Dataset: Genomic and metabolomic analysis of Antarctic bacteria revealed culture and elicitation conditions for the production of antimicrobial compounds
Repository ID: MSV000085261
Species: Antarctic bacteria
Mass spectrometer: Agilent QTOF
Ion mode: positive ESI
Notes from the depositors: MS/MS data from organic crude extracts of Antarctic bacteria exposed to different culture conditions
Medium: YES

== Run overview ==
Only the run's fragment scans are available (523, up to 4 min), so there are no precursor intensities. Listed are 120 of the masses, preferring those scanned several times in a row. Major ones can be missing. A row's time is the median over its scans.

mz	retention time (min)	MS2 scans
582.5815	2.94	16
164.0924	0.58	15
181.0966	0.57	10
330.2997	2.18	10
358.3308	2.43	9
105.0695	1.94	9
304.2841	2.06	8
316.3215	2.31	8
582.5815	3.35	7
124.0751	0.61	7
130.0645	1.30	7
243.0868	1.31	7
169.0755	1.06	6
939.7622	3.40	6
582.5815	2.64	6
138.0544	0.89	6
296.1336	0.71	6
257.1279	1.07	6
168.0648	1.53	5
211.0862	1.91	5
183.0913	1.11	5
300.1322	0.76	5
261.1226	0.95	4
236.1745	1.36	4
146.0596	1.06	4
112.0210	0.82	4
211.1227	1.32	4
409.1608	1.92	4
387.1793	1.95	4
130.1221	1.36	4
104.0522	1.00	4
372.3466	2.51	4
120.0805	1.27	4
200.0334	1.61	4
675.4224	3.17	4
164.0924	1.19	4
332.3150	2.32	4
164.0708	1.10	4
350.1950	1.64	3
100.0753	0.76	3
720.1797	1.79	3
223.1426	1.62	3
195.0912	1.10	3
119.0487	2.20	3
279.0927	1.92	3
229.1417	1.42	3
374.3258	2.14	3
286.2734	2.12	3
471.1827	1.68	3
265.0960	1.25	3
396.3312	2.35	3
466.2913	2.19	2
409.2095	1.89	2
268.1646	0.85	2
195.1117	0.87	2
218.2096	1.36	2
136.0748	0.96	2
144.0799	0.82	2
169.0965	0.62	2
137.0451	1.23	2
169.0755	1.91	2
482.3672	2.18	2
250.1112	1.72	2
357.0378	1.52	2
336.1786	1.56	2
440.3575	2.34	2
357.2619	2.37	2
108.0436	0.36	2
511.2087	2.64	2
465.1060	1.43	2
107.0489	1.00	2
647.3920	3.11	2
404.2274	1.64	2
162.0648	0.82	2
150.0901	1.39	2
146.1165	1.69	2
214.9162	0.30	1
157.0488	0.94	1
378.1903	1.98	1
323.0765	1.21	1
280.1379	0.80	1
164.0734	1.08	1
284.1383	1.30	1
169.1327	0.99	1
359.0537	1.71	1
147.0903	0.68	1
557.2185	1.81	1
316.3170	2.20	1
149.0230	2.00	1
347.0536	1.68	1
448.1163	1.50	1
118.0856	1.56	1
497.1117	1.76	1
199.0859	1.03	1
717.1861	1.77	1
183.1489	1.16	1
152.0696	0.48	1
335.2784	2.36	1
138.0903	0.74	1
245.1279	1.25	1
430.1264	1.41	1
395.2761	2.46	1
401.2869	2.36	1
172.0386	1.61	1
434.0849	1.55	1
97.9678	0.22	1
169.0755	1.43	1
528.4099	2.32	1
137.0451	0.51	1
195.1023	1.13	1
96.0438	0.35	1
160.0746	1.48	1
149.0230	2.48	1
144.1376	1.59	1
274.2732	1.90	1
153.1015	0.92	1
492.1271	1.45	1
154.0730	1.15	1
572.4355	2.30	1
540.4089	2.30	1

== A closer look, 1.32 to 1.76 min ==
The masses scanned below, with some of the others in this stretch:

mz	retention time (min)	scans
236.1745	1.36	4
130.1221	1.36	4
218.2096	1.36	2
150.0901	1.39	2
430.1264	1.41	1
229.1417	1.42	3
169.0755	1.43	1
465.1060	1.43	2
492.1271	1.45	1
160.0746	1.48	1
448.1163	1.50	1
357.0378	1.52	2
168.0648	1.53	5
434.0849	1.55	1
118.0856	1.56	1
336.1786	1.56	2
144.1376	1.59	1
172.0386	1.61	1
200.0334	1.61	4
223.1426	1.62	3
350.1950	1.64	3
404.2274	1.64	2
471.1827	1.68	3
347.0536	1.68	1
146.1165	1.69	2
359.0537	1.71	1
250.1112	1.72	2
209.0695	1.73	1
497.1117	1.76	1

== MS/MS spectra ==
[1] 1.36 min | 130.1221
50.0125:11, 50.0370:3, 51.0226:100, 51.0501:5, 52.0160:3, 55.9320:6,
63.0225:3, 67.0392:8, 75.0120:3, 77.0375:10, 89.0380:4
Tentative composition C7H16NO+. This scan alone may not settle the call.
Annotated peaks:
51.0226: C4H3+

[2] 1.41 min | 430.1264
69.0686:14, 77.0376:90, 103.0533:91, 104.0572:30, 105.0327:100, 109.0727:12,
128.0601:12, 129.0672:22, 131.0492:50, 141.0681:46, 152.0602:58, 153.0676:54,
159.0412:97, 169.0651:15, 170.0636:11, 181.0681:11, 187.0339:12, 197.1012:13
Low-mass fragments fit 69.0686 C5H9+. Tentative formulas, best first: C17H24N3O8S+, score 0.16.

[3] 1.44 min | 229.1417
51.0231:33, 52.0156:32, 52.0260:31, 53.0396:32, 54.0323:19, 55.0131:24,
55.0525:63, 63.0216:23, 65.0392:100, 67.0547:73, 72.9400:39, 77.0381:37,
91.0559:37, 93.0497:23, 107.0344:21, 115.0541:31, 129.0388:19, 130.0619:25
Low-mass fragments fit 67.0547 C5H7+, 65.0392 C5H5+, 55.0525 C4H7+, 54.0323 C3H4N+, 51.0231 C4H3+.

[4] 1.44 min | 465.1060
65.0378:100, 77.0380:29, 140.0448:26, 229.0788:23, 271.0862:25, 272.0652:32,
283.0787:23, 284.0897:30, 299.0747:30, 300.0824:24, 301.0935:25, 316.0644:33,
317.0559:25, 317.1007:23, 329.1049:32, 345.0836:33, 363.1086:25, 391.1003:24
Tentative formulas, best first: C19H21N4O8S+, score 0.10.

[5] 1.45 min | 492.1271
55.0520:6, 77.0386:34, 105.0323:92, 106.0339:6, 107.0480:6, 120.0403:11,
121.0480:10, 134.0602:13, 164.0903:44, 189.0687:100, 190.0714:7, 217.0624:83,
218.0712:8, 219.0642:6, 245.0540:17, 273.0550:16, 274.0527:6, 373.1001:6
Low-mass fragments fit 77.0386 C6H5+. Tentative formulas, best first: C26H22NO9+, score 0.31.

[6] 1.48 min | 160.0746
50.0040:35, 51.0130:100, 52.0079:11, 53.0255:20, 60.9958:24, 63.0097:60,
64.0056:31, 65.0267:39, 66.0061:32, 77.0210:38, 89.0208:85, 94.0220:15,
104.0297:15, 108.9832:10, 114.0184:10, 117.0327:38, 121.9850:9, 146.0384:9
Tentative composition C10H10NO+. This scan alone may not settle the call. Some main peaks are unassigned, so the spectrum may be mixed.

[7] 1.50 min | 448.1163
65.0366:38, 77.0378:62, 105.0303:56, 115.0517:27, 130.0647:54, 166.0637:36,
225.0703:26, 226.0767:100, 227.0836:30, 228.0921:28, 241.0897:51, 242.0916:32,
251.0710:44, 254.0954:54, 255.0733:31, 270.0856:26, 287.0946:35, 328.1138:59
Tentative formulas, best first: C19H23NNaO10+, score 0.09.

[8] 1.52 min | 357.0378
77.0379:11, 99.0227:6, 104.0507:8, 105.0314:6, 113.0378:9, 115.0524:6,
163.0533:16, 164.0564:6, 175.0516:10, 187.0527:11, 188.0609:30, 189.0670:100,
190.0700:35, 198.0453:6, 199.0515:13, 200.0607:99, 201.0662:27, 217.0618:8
Tentative composition C21H9O6+. Some main peaks are unassigned, so the spectrum may be mixed.

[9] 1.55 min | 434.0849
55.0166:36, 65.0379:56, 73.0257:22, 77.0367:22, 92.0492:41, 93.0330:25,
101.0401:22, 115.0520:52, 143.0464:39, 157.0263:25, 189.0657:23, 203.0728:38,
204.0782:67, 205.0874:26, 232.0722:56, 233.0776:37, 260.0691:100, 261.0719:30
Low-mass fragments fit 55.0166 C3H3O+. Tentative formulas, best first: C15H20N3O10S+, score 0.20.

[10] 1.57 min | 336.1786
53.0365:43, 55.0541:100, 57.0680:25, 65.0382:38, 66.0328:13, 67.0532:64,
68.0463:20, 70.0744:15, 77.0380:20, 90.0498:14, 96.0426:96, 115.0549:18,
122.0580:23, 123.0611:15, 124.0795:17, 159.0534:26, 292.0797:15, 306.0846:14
Low-mass fragments fit 55.0541 C4H7+.

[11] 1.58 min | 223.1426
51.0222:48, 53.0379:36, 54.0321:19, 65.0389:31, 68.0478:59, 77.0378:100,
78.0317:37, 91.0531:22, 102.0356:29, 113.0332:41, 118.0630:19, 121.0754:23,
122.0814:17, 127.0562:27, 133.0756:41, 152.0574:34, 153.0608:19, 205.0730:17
Tentative composition C12H19N2O2+. This scan alone may not settle the call.
Annotated peaks:
51.0222: C4H3+
53.0379: C4H5+
54.0321: C3H4N+
65.0389: C5H5+
68.0478: C4H6N+
77.0378: C6H5+
91.0531: C7H7+
113.0332: C4H5N2O2+
121.0754: C7H9N2+
133.0756: C8H9N2+

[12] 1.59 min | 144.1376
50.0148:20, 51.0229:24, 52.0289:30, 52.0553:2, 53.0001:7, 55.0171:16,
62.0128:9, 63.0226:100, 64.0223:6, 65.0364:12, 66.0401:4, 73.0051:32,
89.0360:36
Tentative composition C8H18NO+.

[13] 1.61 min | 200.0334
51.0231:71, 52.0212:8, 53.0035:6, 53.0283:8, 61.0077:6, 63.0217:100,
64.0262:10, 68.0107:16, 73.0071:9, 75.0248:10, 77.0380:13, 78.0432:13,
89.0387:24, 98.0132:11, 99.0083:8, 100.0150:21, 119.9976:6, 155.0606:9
Tentative composition C11H6NO3+.

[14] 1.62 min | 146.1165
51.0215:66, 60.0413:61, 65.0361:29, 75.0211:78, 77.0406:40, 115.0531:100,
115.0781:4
Tentative composition C7H16NO2+. Some main peaks are unassigned, so the spectrum may be mixed.

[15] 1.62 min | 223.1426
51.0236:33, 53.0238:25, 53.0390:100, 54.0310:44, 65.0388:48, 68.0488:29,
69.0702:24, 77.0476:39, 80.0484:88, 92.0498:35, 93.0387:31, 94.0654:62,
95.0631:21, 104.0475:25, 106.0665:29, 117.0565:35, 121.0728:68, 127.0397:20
Tentative composition C12H19N2O2+. This scan alone may not settle the call.
Annotated peaks:
51.0236: C4H3+
53.0390: C4H5+
65.0388: C5H5+
68.0488: C4H6N+
69.0702: C5H9+
80.0484: C5H6N+
92.0498: C6H6N+
94.0654: C6H8N+

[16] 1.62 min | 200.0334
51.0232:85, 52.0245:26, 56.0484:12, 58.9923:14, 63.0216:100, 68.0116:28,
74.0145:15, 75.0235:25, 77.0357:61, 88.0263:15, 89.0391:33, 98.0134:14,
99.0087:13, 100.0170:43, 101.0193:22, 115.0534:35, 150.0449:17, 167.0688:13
Ion C11H6NO3+, likely [M+H]+ of C11H5NO3; structure open.

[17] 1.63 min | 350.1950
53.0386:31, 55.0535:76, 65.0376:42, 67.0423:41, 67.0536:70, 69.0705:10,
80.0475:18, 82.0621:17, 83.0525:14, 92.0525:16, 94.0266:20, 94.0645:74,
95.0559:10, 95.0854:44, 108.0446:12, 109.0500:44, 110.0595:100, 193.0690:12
Low-mass fragments fit 95.0854 C7H11+, 69.0705 C5H9+, 55.0535 C4H7+, 53.0386 C4H5+.

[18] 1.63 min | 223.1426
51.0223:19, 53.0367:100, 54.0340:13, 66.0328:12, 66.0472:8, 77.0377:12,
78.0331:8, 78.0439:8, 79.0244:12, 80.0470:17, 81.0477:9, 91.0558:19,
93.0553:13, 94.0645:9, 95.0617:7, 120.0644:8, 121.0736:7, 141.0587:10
Tentative composition C12H19N2O2+. This scan alone may not settle the call. Some main peaks are unassigned, so the spectrum may be mixed.

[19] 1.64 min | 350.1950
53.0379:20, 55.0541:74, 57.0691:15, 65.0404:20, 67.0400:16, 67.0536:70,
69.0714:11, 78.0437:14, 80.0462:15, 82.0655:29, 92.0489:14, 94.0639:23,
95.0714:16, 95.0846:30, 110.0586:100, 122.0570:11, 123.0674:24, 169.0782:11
Low-mass fragments fit 82.0655 C5H8N+, 57.0691 C4H9+, 55.0541 C4H7+.

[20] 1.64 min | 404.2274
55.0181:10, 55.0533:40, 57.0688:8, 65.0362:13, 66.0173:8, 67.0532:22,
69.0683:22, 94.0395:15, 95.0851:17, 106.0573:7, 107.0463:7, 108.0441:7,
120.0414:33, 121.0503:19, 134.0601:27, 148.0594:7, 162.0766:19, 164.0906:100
Low-mass fragments fit 69.0683 C5H9+, 57.0688 C4H9+, 55.0533 C4H7+, 55.0181 C3H3O+.

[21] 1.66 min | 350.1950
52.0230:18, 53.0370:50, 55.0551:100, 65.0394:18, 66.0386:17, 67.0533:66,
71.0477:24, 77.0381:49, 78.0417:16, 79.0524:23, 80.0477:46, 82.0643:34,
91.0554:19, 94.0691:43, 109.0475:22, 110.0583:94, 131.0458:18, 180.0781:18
Tentative composition C19H28NO5+.
Annotated peaks:
53.0370: C4H5+
55.0551: C4H7+
65.0394: C5H5+
67.0533: C5H7+
71.0477: C4H7O+
77.0381: C6H5+
79.0524: C6H7+
80.0477: C5H6N+
82.0643: C5H8N+
91.0554: C7H7+
110.0583: C6H8NO+

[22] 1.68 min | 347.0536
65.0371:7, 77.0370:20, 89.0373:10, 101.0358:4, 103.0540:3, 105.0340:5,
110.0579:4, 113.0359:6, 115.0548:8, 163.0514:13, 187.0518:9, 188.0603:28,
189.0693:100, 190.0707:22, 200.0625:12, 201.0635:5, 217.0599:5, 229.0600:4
Tentative formulas, best first: C12H15N2O8S+, score 0.54. The first would be C12H14N2O8S as [M+H]+. Assuming C12H15N2O8S+: assigned product ions: 217.0599 C11H9N2O3+, 187.0518 C7H11N2O2S+, 163.0514 C5H11N2O2S+, 115.0548 C9H7+, 105.0340 C7H5O+, 89.0373 C7H5+, 77.0370 C6H5+, 65.0371 C5H5+.

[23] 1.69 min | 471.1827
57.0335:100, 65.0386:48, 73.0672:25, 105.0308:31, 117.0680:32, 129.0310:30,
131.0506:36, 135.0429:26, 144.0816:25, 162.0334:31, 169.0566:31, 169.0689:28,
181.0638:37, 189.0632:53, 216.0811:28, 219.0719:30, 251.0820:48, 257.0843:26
Low-mass fragments fit 65.0386 C5H5+, 57.0335 C3H5O+.

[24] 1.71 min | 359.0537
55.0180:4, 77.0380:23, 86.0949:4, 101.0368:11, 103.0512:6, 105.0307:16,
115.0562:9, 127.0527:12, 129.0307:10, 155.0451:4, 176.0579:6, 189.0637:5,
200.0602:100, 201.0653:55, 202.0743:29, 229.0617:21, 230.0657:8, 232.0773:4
Tentative formulas, best first: C13H15N2O8S+, score 0.49.

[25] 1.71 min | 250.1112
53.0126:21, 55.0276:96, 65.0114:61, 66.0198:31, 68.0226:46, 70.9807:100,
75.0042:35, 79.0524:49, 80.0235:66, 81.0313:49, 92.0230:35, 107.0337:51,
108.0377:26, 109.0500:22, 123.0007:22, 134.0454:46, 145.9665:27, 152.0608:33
Tentative formulas, best first: C11H16N5S+, score 0.53. The first would be C11H15N5S as [M+H]+. Assuming C11H16N5S+: peaks explained: 134.0454 C5H4N5+, 123.0007 C5H3N2S+, 109.0500 C4H5N4+, 107.0337 C4H3N4+, 92.0230 C4H2N3+, 80.0235 C3H2N3+, 79.0524 C6H7+, 55.0276 C2H3N2+, 53.0126 C2HN2+.

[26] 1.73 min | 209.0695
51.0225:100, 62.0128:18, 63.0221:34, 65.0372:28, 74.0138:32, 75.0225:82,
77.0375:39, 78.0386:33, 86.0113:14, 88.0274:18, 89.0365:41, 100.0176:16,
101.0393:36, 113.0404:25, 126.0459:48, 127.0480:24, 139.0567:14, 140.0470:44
Tentative formulas, best first: C13H9N2O+, score 0.80. The first would be C13H8N2O as [M+H]+. Assuming C13H9N2O+: peaks explained: 101.0393 C8H5+, 77.0375 C6H5+, 65.0372 C5H5+, 63.0221 C5H3+, 51.0225 C4H3+.

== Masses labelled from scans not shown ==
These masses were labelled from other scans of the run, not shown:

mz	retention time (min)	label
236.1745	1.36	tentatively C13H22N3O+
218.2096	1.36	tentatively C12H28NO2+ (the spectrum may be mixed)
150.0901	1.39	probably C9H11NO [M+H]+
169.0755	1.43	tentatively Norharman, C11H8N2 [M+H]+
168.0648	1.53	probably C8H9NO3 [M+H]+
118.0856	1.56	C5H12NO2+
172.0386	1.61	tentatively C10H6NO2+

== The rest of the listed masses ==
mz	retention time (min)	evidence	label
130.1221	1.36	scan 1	tentatively C7H16NO+
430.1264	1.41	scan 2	unknown
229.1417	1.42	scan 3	unknown
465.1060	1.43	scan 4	unknown
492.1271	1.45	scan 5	unknown
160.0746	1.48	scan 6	tentatively C10H10NO+ (the spectrum may be mixed)
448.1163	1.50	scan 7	unknown
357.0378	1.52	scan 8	tentatively C21H9O6+ (the spectrum may be mixed)
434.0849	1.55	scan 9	unknown
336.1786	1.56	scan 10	unknown
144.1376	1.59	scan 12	tentatively C8H18NO+
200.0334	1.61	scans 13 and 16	probably C11H5NO3 [M+H]+
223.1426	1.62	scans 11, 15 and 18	tentatively C12H19N2O2+
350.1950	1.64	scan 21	tentatively C19H28NO5+
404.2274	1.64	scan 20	unknown
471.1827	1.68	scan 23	unknown
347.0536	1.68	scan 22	unknown
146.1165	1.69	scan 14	tentatively C7H16NO2+ (the spectrum may be mixed)
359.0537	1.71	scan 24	unknown
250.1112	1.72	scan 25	unknown
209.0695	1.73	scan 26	unknown
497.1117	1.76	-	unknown